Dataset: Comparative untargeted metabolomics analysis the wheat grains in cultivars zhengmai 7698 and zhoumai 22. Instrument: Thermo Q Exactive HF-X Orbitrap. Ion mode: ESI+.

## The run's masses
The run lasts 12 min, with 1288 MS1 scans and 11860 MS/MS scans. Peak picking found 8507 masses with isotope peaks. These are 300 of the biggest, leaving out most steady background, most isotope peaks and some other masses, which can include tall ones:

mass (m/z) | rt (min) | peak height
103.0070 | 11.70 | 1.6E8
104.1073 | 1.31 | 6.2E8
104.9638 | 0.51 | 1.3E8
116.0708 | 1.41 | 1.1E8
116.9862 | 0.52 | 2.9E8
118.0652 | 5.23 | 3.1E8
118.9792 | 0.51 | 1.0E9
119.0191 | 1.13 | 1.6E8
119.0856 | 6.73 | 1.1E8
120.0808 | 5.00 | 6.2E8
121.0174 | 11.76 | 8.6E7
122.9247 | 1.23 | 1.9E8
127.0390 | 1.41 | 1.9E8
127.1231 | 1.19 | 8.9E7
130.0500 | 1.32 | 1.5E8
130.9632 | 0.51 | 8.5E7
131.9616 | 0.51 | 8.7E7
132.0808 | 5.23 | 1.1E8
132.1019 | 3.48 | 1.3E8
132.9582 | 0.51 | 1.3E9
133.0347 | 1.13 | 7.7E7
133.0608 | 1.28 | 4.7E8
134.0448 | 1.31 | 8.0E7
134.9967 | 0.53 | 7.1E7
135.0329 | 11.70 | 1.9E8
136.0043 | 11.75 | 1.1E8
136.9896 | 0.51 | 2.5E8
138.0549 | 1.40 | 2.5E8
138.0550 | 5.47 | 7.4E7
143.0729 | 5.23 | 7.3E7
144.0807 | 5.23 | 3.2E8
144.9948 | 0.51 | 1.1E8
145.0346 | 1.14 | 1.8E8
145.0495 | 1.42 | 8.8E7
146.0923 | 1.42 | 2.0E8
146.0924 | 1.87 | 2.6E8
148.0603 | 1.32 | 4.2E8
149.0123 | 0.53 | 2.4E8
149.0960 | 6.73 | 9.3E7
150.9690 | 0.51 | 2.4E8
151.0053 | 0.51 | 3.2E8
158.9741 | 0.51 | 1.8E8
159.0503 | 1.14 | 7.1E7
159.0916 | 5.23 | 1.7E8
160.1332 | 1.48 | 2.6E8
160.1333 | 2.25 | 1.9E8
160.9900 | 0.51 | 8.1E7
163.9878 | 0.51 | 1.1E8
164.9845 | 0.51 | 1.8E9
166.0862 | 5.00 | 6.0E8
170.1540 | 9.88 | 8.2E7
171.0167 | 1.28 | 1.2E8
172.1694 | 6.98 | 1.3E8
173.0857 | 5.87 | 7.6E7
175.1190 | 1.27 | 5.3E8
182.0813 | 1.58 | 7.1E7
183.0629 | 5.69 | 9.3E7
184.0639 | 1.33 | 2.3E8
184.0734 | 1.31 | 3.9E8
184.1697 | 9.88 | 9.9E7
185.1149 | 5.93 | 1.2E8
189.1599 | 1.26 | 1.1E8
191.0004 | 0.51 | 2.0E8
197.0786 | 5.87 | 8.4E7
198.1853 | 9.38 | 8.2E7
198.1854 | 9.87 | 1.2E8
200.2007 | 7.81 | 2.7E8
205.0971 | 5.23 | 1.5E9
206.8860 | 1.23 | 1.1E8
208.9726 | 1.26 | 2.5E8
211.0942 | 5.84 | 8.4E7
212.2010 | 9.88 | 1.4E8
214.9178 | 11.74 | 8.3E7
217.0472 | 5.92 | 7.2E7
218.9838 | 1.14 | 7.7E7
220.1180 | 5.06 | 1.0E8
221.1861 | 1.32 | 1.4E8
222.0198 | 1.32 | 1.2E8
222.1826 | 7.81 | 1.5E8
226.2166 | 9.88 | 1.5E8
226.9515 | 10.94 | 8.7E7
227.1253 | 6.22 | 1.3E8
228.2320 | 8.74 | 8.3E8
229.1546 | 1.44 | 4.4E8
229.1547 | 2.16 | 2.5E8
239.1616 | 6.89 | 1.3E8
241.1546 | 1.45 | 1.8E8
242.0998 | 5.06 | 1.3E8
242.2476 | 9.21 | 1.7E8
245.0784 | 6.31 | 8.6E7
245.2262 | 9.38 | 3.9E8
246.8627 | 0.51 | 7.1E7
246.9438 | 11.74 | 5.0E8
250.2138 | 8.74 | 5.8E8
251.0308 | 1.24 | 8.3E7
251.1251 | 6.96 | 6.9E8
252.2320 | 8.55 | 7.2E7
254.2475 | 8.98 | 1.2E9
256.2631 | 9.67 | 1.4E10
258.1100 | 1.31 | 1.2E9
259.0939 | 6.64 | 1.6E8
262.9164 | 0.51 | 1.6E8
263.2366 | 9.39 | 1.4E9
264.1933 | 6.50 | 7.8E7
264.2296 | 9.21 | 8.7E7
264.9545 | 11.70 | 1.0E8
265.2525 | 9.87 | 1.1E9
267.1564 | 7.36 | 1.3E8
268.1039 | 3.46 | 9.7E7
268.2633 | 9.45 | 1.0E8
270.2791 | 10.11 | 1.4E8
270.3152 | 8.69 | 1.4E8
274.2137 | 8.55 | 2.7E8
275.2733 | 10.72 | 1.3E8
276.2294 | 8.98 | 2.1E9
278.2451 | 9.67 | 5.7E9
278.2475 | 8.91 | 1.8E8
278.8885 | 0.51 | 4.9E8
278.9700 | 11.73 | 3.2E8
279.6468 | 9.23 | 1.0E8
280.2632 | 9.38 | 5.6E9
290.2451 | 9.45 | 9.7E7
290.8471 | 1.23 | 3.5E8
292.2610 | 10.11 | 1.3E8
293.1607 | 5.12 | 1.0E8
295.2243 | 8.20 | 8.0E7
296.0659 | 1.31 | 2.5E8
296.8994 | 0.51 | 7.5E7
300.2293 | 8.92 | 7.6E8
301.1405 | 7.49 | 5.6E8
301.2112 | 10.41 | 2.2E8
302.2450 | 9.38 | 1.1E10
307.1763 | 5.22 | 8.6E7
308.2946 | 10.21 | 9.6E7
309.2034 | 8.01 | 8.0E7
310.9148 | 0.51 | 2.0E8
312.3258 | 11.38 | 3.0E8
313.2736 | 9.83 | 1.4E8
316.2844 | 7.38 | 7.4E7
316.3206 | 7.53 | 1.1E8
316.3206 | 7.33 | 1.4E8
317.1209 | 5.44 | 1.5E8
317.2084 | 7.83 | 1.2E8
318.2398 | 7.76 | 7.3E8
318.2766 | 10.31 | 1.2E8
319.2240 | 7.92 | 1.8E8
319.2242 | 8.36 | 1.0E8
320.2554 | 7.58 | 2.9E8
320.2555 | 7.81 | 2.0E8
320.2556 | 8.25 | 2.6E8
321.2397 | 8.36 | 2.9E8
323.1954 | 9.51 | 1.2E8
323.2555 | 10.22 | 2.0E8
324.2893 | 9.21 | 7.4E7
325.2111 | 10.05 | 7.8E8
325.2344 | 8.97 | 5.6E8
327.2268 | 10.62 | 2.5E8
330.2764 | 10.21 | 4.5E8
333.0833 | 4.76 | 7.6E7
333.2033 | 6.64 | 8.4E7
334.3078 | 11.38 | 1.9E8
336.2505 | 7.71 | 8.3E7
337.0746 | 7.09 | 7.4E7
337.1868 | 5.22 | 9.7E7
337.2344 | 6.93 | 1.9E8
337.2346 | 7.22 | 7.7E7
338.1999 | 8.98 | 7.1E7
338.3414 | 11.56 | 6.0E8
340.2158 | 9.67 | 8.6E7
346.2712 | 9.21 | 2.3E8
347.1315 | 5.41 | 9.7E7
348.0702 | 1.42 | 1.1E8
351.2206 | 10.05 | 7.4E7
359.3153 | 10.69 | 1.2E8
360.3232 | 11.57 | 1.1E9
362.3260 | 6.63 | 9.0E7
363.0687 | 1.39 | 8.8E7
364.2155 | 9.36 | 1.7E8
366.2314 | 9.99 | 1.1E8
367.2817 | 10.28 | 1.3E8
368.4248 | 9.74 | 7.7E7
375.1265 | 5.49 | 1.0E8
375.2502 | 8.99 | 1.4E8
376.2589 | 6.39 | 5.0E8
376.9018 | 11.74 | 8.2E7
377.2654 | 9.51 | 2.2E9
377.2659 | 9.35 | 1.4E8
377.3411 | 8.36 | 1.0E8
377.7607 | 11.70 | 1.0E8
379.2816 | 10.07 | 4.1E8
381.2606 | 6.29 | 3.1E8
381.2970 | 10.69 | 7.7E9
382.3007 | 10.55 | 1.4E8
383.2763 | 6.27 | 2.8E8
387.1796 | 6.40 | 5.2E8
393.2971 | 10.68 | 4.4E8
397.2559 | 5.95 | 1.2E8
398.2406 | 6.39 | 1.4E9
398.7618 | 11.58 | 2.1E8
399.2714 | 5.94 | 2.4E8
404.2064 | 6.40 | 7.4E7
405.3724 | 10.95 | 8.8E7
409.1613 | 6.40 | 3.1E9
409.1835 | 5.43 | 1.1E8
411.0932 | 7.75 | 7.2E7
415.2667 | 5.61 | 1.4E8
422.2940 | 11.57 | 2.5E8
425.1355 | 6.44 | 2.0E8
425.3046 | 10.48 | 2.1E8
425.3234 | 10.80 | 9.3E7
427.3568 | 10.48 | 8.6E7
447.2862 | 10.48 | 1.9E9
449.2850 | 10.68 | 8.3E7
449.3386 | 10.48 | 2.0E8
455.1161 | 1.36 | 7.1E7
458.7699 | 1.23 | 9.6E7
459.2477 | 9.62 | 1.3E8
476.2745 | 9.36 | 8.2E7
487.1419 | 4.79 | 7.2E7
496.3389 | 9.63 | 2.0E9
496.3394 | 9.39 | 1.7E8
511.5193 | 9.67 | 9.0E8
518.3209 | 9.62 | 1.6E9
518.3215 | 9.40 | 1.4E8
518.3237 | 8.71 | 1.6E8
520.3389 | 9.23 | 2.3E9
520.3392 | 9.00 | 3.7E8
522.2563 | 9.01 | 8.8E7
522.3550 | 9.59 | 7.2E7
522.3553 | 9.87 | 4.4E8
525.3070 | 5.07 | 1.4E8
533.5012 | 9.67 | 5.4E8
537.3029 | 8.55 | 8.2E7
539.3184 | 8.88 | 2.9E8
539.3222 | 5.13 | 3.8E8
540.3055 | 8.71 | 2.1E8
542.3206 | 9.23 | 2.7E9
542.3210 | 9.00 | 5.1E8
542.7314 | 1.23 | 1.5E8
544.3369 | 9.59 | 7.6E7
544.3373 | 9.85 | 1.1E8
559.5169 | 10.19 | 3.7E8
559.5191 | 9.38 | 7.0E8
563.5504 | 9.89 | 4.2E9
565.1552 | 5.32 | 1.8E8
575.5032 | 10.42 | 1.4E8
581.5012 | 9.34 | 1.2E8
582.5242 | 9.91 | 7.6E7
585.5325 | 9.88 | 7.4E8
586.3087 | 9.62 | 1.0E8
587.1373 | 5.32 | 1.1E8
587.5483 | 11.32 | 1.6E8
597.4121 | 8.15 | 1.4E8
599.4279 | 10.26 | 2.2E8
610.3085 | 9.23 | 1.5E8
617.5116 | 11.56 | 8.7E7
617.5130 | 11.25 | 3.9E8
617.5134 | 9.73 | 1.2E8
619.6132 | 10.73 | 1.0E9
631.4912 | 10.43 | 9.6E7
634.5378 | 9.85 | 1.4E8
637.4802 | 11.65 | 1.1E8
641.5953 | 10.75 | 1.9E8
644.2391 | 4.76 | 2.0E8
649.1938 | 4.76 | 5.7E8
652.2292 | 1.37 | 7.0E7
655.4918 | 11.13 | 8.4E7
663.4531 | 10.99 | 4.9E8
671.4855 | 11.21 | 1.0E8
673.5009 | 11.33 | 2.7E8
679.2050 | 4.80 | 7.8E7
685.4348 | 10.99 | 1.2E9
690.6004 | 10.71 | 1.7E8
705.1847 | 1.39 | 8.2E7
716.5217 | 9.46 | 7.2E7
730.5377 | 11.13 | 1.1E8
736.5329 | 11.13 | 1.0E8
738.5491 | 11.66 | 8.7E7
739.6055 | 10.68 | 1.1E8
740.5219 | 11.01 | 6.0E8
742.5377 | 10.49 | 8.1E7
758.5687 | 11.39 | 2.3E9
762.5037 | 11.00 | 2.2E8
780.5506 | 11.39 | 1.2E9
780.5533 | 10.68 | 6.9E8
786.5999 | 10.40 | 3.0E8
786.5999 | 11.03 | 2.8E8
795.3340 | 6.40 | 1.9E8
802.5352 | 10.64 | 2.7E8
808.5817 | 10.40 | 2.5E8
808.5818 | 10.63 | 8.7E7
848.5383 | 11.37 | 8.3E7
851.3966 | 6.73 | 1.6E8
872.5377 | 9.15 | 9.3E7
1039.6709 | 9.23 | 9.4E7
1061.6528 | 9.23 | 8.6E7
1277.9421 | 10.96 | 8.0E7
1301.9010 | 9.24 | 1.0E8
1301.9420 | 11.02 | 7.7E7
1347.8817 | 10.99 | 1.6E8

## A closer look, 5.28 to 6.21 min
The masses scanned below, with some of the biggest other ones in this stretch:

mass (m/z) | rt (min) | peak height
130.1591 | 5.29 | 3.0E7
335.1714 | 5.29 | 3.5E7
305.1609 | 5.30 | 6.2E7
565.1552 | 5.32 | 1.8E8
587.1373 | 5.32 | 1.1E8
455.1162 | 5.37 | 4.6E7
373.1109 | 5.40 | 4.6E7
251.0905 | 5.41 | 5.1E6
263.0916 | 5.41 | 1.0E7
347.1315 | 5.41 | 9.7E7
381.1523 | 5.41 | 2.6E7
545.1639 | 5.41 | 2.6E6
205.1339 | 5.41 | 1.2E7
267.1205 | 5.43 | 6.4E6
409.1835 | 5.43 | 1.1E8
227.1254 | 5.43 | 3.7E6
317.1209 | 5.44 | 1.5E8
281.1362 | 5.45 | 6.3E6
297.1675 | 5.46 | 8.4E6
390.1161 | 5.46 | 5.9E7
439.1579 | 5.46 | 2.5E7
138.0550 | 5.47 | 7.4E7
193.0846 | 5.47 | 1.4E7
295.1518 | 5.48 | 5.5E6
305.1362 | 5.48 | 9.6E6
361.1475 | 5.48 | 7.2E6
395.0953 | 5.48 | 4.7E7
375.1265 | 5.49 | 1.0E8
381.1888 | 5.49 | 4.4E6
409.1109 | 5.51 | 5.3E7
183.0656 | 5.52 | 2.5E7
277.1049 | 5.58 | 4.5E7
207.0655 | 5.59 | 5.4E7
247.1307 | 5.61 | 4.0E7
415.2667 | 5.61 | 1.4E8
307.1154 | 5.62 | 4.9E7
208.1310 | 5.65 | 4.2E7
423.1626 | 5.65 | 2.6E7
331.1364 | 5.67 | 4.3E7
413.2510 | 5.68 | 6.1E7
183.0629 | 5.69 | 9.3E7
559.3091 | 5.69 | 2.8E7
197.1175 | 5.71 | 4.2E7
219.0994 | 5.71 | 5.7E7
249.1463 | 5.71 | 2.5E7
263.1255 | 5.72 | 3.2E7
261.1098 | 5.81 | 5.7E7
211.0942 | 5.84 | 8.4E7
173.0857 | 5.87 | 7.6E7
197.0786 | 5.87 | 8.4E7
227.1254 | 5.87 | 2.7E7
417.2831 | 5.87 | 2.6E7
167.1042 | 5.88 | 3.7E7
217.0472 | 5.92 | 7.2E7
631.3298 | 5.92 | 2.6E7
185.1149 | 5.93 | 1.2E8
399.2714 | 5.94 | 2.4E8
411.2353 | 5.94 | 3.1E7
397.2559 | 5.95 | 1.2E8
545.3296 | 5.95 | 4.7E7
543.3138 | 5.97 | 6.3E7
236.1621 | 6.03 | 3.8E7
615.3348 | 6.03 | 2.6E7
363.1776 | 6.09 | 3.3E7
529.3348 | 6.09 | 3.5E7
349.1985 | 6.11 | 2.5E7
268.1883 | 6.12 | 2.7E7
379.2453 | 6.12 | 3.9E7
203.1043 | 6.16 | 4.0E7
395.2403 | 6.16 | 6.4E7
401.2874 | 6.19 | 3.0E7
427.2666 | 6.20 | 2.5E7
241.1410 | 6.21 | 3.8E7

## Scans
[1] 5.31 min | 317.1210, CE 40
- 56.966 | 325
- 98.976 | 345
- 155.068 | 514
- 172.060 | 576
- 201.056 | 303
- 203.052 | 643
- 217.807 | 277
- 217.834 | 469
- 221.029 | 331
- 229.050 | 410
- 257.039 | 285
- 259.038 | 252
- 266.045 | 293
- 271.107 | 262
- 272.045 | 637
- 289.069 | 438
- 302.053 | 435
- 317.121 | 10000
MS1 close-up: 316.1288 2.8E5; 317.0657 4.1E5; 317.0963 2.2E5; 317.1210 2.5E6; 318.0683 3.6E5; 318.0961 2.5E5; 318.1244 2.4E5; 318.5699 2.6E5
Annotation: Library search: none. No formula scored well. Neutral losses: C6H10O5 to 155.068.

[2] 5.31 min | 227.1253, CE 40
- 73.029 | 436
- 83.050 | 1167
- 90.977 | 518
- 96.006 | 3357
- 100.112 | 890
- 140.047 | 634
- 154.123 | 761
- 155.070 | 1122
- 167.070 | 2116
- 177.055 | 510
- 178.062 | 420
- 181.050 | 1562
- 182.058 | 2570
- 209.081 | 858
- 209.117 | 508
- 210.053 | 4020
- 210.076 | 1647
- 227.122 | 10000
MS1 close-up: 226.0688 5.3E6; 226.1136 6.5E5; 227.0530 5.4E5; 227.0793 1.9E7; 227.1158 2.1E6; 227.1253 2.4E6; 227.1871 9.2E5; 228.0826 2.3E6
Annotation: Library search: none. No formula scored well. Low-mass fragments fit 73.029 C3H5O2+. The spectrum may be mixed.

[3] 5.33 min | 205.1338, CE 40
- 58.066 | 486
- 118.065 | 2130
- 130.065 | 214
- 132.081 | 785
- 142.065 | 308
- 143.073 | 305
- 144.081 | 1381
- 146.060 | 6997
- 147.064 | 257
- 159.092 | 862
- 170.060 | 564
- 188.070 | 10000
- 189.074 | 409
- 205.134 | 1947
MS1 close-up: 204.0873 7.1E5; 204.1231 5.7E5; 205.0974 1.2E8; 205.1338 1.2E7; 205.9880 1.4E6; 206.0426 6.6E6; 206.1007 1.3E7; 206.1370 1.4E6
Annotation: Psilocin, C12H16N2O, [M+H]+, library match (level 2). SMILES CN(C)CCc1c[nH]c2cccc(O)c12. Class: Organoheterocyclic compounds > Indoles and derivatives.
Peak formulas, by exact mass: 58.066: C3H8N+ dimethyliminium; 118.065: C8H8N+ loss of C4H9NO; 130.065: C9H8N+ indolylmethyl (quinolinium); 132.081: C9H10N+ loss of C3H7NO; 142.065: C10H8N+; 144.081: C10H10N+ loss of C2H7NO; 146.060: C9H8NO+ loss of C3H9N; 159.092: C10H11N2+ loss of C2H6O; 205.134: C12H17N2O+ precursor

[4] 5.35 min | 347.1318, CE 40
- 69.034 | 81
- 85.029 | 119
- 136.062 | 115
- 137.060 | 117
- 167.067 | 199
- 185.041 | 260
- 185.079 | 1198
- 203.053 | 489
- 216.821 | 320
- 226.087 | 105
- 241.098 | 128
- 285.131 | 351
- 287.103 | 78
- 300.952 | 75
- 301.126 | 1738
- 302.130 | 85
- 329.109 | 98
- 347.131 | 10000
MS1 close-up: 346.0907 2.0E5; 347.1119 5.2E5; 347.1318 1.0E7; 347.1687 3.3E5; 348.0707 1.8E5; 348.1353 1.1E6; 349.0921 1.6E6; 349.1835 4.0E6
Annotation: Likely formula C13H24O9 ([M+Na]+, ion C13H24NaO9+). Confidence 0.94.
Peak formulas, by exact mass: 69.034: C4H5O+; 85.029: C4H5O2+; 137.060: C8H9O2+; 167.067: C7H12NaO3+; 185.079: C7H14NaO4+; 203.053: C6H12NaO6+; 285.131: C12H22NaO6+ loss of CH2O3; 301.126: C12H22NaO7+ loss of CH2O2; 347.131: C13H24NaO9+ precursor

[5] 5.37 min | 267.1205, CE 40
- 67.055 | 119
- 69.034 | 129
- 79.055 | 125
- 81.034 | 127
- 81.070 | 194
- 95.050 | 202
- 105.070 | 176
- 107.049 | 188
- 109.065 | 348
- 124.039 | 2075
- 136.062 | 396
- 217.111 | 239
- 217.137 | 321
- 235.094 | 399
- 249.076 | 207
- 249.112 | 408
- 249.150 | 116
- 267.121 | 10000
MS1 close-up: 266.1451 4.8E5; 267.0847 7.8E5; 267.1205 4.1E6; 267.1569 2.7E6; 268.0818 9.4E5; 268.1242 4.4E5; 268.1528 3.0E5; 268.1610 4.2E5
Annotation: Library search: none. Formula candidates: C10H15N6O3+, score 0.66. If right, neutral C10H14N6O3, [M+H]+. If C10H15N6O3+: assigned ions: 235.094 C9H11N6O2+, 136.062 C5H6N5+, 124.039 C6H6NO2+, 95.050 C6H7O+, 81.070 C6H9+, 81.034 C5H5O+, 79.055 C6H7+, 69.034 C4H5O+, 67.055 C5H7+. Neutral losses: H2O to 249.112, CH4O to 235.094.

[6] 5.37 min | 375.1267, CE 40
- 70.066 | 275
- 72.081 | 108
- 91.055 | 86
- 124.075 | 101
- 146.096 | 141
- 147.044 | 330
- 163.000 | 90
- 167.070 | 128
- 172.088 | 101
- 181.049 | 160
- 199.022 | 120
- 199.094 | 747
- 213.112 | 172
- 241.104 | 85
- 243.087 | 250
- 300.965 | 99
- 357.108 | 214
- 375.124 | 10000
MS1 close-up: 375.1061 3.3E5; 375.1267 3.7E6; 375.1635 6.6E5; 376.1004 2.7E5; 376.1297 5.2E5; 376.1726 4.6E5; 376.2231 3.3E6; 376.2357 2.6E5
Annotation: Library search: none. No formula scored well. Neutral losses: C6H8O6 to 199.094. Low-mass fragments fit 91.055 C7H7+, 72.081 C4H10N+, 70.066 C4H8N+. Often a marker: 70.066 (proline immonium); isomers are possible.

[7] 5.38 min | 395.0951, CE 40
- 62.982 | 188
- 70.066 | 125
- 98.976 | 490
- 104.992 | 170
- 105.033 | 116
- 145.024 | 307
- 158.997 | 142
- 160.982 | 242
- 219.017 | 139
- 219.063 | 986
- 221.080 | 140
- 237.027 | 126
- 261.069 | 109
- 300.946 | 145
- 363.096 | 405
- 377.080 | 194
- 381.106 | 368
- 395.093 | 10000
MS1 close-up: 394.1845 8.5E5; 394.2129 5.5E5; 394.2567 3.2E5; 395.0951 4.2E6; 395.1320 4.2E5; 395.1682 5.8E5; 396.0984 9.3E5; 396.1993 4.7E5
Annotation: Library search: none. No formula scored well. Neutral losses: C6H8O6 to 219.063. Low-mass fragments fit 70.066 C4H8N+.

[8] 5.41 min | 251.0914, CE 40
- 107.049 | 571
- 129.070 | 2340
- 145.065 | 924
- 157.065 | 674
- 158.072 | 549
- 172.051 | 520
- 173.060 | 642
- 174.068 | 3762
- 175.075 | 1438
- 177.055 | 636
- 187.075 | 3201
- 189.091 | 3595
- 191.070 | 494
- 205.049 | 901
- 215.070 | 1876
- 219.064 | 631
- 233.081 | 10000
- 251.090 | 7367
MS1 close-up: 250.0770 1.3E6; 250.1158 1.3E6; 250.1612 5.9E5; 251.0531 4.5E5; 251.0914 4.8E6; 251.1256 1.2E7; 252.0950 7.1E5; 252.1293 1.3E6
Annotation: Likely formula C13H14O5 ([M+H]+, ion C13H15O5+). Confidence 0.92.
Peak formulas, by exact mass: 107.049: C7H7O+; 129.070: C10H9+; 145.065: C10H9O+; 157.065: C11H9O+ loss of C2H6O4; 173.060: C11H9O2+ loss of C2H6O3; 174.068: C11H10O2+•; 175.075: C11H11O2+ loss of C2H4O3; 177.055: C10H9O3+ loss of C3H6O2; 187.075: C12H11O2+ loss of CH2O2 + H2O; 189.091: C12H13O2+ loss of CH2O3; 191.070: C11H11O3+ loss of C2H4O2; 215.070: C13H11O3+ loss of 2 H2O; 233.081: C13H13O4+ loss of H2O; 251.090: C13H15O5+ precursor
Possible structures for C13H14O5 [M+H]+ (probability): Citrinin, CC1=C2C(=COC(C)C2C)C(=O)C(C(=O)O)=C1O, p=36%; other, p=64%

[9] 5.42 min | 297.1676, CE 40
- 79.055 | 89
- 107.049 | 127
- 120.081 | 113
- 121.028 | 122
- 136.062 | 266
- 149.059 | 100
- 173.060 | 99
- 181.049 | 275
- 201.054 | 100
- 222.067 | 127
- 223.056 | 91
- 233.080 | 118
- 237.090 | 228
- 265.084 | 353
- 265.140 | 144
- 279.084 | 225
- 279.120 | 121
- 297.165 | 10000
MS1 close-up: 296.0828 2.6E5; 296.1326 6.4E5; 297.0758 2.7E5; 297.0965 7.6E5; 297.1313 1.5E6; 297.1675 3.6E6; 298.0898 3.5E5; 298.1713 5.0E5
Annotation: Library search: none. No formula scored well. Low-mass fragments fit 120.081 C8H10N+, 79.055 C6H7+. Often a marker: 120.081 (phenylalanine immonium); isomers are possible.

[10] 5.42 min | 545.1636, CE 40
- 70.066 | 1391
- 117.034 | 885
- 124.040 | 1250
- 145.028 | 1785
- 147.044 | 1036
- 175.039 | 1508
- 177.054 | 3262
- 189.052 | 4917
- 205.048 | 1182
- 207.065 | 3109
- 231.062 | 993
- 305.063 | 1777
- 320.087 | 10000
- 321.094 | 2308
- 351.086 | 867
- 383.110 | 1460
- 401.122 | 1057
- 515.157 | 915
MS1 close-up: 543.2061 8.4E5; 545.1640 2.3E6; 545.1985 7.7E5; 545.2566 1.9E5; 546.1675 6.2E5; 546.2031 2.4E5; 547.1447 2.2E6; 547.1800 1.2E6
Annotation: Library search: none. No formula scored well. Neutral losses: C6H10O5 to 383.110. Low-mass fragments fit 124.040 C6H6NO2+, 70.066 C4H8N+.

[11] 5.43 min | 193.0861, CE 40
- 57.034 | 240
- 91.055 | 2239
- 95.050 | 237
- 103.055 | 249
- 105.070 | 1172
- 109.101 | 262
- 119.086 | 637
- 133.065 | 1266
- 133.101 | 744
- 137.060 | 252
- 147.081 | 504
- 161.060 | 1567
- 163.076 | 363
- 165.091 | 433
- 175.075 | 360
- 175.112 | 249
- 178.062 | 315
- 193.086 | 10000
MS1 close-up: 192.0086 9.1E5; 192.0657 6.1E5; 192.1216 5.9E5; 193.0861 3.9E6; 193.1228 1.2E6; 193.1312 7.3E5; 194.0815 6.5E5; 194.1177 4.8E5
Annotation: The ion is C11H13O3+. Confidence 1.00.
Peak formulas, by exact mass: 57.034: C3H5O+; 91.055: C7H7+; 95.050: C6H7O+ loss of C5H6O2; 103.055: C8H7+ loss of C3H6O3; 105.070: C8H9+ loss of C3H4O3; 109.101: C8H13+ loss of C3O3; 119.086: C9H11+ loss of C2H2O3; 133.065: C9H9O+ loss of C2H4O2; 137.060: C8H9O2+ loss of C3H4O; 147.081: C10H11O+ loss of CH2O2; 161.060: C10H9O2+ loss of CH4O; 163.076: C10H11O2+ loss of CH2O; 165.091: C10H13O2+ loss of CO; 175.075: C11H11O2+ loss of H2O; 178.062: C10H10O3+•; 193.086: C11H13O3+ precursor

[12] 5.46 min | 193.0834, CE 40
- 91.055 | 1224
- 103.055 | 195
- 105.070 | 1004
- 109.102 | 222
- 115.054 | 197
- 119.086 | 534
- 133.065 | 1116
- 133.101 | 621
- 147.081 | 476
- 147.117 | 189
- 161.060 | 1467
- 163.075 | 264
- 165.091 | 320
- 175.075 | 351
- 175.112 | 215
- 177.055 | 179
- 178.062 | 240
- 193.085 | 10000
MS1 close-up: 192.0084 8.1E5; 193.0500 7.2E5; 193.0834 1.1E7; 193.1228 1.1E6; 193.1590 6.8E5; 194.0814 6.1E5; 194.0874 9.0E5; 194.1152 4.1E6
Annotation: Tentative composition C9H14NaO3+. This spectrum alone may not be enough to confirm it. Confidence 0.68.
Peak formulas, by exact mass: 91.055: C7H7+; 103.055: C8H7+; 105.070: C8H9+; 109.102: C8H13+ loss of CHNaO3; 115.054: C9H7+; 119.086: C9H11+; 133.065: C9H9O+; 193.085: C9H14NaO3+ precursor

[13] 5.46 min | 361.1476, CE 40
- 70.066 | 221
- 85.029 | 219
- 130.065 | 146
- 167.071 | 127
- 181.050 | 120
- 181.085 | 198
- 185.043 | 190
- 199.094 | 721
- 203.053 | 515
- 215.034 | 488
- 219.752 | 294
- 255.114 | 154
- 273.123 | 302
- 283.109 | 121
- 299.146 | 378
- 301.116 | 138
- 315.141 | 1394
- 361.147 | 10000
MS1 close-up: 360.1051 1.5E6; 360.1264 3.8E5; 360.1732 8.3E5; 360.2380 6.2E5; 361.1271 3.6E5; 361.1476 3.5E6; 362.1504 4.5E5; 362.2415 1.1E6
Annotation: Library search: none. No formula scored well. Neutral losses: C6H10O5 to 199.094, C6H12O6 to 181.085. Low-mass fragments fit 130.065 C9H8N+, 85.029 C4H5O2+, 70.066 C4H8N+. Often a marker: 70.066 (proline immonium); isomers are possible.

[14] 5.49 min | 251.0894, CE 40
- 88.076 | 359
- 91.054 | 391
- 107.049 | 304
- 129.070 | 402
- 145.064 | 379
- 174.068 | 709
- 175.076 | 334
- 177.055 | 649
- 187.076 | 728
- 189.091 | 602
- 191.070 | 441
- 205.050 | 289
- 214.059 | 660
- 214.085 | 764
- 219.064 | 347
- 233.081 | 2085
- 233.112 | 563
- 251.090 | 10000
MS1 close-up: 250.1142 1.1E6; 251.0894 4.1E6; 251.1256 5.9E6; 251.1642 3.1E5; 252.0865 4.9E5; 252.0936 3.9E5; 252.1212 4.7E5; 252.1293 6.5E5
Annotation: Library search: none. No formula scored well. Low-mass fragments fit 91.054 C7H7+, 88.076 C4H10NO+. Often a marker: 91.054 (benzyl or tropylium); isomers are possible. The spectrum may be mixed.

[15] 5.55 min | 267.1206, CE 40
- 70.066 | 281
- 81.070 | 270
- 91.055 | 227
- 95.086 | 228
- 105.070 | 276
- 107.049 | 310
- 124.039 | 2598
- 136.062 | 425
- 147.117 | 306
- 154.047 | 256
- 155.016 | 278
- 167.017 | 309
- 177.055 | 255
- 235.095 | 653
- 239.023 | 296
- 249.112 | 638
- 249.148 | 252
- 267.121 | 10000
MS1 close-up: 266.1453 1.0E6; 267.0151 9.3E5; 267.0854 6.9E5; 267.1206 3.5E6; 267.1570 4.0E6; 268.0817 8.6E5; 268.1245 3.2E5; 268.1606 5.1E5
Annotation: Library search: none. No formula scored well. Low-mass fragments fit 105.070 C8H9+, 95.086 C7H11+, 91.055 C7H7+, 81.070 C6H9+, 70.066 C4H8N+. The spectrum may be mixed.

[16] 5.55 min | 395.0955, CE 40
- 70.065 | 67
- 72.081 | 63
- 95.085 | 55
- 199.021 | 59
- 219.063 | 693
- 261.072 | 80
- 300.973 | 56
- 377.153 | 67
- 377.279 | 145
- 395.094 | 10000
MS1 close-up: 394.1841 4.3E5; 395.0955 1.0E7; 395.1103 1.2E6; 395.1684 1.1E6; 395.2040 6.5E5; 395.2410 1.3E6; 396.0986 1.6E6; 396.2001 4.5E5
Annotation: Likely formula C16H20O10 ([M+Na]+, ion C16H20NaO10+). Confidence 0.86. Class: Organooxygen compounds.
Peak formulas, by exact mass: 95.085: C7H11+; 199.021: C6H8NaO6+; 219.063: C10H12NaO4+; 395.094: C16H20NaO10+ precursor

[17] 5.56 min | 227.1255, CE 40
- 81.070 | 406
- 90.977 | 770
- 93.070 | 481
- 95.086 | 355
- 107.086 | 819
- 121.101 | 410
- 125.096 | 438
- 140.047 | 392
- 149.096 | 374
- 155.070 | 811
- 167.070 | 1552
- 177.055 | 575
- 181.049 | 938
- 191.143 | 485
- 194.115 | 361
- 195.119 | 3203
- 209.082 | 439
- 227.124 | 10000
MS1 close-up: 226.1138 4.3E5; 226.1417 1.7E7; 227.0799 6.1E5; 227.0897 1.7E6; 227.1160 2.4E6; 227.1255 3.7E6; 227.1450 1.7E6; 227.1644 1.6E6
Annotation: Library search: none. No formula scored well. The spectrum may be mixed.

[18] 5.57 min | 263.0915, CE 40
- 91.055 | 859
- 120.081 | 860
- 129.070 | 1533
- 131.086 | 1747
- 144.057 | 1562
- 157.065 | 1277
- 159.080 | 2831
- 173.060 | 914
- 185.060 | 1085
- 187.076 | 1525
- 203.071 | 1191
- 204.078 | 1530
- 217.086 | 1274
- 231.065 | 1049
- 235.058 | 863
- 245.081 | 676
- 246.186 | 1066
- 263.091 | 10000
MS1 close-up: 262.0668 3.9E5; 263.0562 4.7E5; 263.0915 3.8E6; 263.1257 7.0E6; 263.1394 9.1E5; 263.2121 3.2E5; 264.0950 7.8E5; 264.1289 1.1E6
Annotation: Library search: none. No formula scored well. Neutral losses: CH4O to 231.065, CH2O2 to 217.086, C2H4O2 to 203.071. Low-mass fragments fit 131.086 C10H11+, 129.070 C10H9+, 120.081 C8H10N+, 91.055 C7H7+. Often a marker: 120.081 (phenylalanine immonium), 91.055 (benzyl or tropylium); isomers are possible. The spectrum may be mixed.

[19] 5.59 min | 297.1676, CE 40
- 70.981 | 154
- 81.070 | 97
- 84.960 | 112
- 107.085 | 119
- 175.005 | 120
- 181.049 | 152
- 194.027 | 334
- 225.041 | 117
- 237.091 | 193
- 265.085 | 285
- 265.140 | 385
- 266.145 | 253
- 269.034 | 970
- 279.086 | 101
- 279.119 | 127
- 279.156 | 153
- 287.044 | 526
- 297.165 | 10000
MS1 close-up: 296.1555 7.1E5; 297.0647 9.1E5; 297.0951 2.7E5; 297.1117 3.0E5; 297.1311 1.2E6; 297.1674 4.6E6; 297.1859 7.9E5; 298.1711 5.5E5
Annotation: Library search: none. No formula scored well. Low-mass fragments fit 107.085 C8H11+, 81.070 C6H9+.

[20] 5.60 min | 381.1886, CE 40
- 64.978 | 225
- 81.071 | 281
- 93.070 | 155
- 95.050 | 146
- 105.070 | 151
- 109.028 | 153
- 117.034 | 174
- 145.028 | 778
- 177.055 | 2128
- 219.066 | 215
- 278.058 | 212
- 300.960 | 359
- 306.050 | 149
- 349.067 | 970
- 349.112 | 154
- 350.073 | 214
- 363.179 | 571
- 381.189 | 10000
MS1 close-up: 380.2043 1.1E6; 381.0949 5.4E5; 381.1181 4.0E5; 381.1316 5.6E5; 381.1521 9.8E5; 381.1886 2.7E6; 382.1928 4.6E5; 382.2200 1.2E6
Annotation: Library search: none. No formula scored well. Low-mass fragments fit 105.070 C8H9+, 95.050 C6H7O+, 93.070 C7H9+, 81.071 C6H9+. The spectrum may be mixed.

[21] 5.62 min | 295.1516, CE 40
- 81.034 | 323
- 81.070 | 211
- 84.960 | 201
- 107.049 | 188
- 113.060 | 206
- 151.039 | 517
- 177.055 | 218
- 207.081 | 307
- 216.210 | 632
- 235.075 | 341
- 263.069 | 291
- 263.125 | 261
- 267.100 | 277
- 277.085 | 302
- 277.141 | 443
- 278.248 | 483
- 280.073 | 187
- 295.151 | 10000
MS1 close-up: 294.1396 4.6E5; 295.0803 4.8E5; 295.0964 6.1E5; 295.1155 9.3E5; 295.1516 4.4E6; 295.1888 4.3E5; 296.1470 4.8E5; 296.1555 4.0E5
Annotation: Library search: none. No formula scored well. Neutral losses: H2O to 277.141. Low-mass fragments fit 81.070 C6H9+, 81.034 C5H5O+.

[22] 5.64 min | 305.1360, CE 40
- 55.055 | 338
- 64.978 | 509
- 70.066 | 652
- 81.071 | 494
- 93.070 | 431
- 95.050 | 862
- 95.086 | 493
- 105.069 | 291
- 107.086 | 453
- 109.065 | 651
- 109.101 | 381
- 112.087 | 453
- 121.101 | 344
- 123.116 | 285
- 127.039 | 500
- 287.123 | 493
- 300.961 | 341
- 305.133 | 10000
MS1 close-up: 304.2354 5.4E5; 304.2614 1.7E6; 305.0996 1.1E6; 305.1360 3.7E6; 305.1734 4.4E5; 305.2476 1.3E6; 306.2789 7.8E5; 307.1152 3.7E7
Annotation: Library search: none. No formula scored well. Low-mass fragments fit 127.039 C6H7O3+, 112.087 C5H10N3+, 109.101 C8H13+, 109.065 C7H9O+, 107.086 C8H11+, 95.086 C7H11+, 95.050 C6H7O+, 93.070 C7H9+, 81.071 C6H9+, 70.066 C4H8N+, 55.055 C4H7+. Often a marker: 70.066 (proline immonium); isomers are possible. The spectrum may be mixed.

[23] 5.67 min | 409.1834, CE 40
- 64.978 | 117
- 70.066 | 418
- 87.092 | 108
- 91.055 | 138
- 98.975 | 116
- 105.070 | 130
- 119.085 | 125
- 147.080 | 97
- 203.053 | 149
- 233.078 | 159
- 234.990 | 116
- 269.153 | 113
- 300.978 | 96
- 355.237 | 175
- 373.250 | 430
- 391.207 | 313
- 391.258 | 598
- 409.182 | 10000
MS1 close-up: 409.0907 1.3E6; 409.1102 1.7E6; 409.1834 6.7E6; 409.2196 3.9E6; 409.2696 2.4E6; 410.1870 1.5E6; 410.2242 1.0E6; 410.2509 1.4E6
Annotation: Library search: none. No formula scored well. Low-mass fragments fit 119.085 C9H11+, 105.070 C8H9+, 91.055 C7H7+, 87.092 C4H11N2+, 70.066 C4H8N+. Often a marker: 91.055 (benzyl or tropylium), 70.066 (proline immonium); isomers are possible. The spectrum may be mixed.

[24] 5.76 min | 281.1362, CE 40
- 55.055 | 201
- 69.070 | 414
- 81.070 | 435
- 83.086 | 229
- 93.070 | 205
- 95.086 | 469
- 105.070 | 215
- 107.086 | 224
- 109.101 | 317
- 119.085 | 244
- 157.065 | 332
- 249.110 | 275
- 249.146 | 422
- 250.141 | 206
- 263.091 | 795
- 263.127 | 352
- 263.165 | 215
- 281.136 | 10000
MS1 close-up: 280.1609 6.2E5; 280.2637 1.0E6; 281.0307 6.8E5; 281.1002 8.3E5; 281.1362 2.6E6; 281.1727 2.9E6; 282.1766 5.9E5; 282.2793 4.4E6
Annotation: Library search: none. No formula scored well. Neutral losses: H2O to 263.127, CH4O to 249.110. Low-mass fragments fit 109.101 C8H13+, 107.086 C8H11+, 105.070 C8H9+, 95.086 C7H11+, 93.070 C7H9+, 83.086 C6H11+, 81.070 C6H9+, 69.070 C5H9+, 55.055 C4H7+. The spectrum may be mixed.

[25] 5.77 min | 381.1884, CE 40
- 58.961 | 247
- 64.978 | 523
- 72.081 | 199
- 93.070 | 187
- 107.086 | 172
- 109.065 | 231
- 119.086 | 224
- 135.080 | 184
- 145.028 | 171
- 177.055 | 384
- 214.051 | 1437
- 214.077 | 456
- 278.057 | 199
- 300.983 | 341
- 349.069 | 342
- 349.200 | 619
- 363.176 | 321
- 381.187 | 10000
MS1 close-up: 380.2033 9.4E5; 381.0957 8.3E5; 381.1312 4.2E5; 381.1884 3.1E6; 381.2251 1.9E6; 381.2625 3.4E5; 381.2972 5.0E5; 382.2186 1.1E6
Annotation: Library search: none. No formula scored well. Low-mass fragments fit 119.086 C9H11+, 107.086 C8H11+, 93.070 C7H9+, 72.081 C4H10N+. The spectrum may be mixed.

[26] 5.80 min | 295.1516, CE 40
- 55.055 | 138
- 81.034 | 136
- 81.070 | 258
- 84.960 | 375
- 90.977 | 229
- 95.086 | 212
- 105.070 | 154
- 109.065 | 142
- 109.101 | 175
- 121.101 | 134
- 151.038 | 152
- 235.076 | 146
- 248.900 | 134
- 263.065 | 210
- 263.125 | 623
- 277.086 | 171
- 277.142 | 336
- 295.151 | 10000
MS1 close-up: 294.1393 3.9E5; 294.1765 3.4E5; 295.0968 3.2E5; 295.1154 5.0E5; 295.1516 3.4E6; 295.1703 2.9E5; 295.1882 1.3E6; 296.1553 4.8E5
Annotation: Tentative composition C14H24NaO5+. Another ion of the same compound would help confirm this. Confidence 0.86.
Peak formulas, by exact mass: 55.055: C4H7+; 81.034: C5H5O+; 81.070: C6H9+; 95.086: C7H11+; 105.070: C8H9+; 109.065: C7H9O+; 109.101: C8H13+; 121.101: C9H13+; 151.038: C6H8NaO3+; 263.125: C13H20NaO4+ loss of CH4O; 277.142: C14H22NaO4+ loss of H2O; 295.151: C14H24NaO5+ precursor

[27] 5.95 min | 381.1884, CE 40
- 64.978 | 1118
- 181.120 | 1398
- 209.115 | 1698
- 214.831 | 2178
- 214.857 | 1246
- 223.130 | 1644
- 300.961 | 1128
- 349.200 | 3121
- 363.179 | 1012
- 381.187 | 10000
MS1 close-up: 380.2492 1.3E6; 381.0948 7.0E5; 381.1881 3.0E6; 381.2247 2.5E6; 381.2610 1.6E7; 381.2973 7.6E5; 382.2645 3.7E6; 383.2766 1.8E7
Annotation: Tentative composition C18H30NaO7+. Another ion of the same compound would help confirm this. The spectrum may be mixed.

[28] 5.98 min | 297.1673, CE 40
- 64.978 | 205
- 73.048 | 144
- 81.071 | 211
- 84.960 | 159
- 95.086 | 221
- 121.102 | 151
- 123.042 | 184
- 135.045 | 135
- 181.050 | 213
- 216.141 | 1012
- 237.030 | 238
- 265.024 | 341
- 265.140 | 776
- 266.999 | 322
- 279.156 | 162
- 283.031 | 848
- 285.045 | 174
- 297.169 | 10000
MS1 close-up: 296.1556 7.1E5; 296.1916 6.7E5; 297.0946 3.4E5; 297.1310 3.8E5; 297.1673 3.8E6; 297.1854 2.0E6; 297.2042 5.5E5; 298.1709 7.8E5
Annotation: Tentative composition C14H26NaO5+. Another ion of the same compound would help confirm this.

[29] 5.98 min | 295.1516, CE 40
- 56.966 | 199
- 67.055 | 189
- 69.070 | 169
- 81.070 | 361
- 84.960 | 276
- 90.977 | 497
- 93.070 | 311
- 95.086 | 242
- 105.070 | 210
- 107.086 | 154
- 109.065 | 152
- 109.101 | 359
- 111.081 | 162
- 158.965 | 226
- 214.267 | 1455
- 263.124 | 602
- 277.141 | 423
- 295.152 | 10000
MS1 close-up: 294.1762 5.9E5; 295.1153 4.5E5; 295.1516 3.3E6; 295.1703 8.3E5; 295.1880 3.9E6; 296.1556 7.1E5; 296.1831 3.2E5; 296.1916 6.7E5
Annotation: The ion is C14H24NaO5+. Another ion of the same compound would help confirm this. The spectrum may be mixed.

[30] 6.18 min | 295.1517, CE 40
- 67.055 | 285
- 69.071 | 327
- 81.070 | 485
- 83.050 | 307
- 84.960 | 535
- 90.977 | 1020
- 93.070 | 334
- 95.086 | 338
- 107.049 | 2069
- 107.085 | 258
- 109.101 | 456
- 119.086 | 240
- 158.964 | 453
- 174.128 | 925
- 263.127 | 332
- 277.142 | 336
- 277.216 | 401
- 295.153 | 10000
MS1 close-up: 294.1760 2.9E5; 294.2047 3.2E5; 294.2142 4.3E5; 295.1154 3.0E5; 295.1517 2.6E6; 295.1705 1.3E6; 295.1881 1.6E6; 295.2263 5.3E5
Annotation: Likely formula C14H24O5 ([M+Na]+, ion C14H24NaO5+). Confidence 0.91.
Peak formulas, by exact mass: 67.055: C5H7+; 69.071: C5H9+; 81.070: C6H9+; 83.050: C5H7O+; 93.070: C7H9+; 95.086: C7H11+; 107.049: C7H7O+; 107.085: C8H11+; 109.101: C8H13+; 119.086: C9H11+; 263.127: C13H20NaO4+ loss of CH4O; 277.142: C14H22NaO4+ loss of H2O; 295.153: C14H24NaO5+ precursor

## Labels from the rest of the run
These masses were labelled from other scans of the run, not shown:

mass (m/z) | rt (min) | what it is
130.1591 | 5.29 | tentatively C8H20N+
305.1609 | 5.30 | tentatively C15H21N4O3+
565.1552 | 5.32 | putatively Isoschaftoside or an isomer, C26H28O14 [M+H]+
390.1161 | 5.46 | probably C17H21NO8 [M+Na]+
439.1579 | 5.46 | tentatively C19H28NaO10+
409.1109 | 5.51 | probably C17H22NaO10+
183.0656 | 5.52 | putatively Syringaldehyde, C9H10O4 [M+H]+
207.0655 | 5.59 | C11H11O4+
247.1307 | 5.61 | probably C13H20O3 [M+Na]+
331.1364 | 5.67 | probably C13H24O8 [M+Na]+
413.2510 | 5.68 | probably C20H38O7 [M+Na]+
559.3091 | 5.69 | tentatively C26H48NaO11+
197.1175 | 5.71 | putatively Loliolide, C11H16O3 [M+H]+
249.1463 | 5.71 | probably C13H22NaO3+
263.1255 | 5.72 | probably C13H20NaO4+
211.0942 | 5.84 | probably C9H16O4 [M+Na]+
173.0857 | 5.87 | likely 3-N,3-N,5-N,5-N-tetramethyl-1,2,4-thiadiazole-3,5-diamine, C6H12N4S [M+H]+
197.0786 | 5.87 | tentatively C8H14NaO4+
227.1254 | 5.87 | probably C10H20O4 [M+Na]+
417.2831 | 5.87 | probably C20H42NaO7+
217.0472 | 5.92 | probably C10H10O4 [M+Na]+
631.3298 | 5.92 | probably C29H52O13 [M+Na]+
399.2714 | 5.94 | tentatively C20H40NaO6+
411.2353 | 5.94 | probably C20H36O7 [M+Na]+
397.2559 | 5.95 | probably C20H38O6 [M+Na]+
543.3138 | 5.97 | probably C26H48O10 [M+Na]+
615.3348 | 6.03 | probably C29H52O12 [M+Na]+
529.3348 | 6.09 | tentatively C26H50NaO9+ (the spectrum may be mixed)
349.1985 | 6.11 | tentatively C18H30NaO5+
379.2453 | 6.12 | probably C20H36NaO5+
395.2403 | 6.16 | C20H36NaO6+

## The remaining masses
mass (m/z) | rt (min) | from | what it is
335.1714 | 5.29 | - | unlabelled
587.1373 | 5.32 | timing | probably [M+Na]+ of the molecule that gives 565.1552 (putatively Isoschaftoside or an isomer)
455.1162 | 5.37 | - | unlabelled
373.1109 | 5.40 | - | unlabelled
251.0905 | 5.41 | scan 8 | probably C13H14O5 [M+H]+
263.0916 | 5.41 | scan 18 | unlabelled
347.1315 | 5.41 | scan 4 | probably C13H24O9 [M+Na]+
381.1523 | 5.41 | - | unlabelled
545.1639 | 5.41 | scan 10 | unlabelled
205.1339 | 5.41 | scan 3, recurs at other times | putatively Psilocin, C12H16N2O [M+H]+ (perhaps background, or a peak's tail)
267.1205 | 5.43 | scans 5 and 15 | unlabelled
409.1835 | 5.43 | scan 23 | unlabelled
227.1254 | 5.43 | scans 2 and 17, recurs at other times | unlabelled (perhaps background, or a peak's tail)
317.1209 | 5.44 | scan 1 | unlabelled
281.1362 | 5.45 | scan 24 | unlabelled
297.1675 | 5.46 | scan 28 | tentatively C14H26NaO5+
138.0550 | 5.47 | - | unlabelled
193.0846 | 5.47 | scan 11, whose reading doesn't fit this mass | unlabelled
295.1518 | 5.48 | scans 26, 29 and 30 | probably C14H24O5 [M+Na]+
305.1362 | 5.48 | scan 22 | unlabelled
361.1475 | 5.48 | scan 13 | unlabelled
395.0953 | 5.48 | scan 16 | probably C16H20O10 [M+Na]+
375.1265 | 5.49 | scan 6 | unlabelled
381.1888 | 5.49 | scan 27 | tentatively C18H30NaO7+ (the spectrum may be mixed)
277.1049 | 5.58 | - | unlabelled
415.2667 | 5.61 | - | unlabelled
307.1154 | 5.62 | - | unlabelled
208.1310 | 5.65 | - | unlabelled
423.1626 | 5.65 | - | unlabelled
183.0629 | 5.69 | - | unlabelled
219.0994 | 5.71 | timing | probably [M+Na]+ of the molecule that gives 197.1175 (putatively Loliolide)
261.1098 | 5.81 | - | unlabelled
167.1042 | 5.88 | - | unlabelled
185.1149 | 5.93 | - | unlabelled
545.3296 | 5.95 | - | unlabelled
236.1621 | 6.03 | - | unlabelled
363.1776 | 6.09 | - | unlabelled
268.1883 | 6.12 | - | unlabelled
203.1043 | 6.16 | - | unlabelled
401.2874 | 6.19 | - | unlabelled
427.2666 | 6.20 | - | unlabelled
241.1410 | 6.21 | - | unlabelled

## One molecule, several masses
- At 5.32 min, 2 masses probably come from one molecule, putatively Isoschaftoside or an isomer (C26H28O14): 565.1552 [M+H]+ and 587.1373 [M+Na]+.
- At 5.71 min, 2 masses probably come from one molecule, putatively Loliolide (C11H16O3): 197.1175 [M+H]+ and 219.0994 [M+Na]+.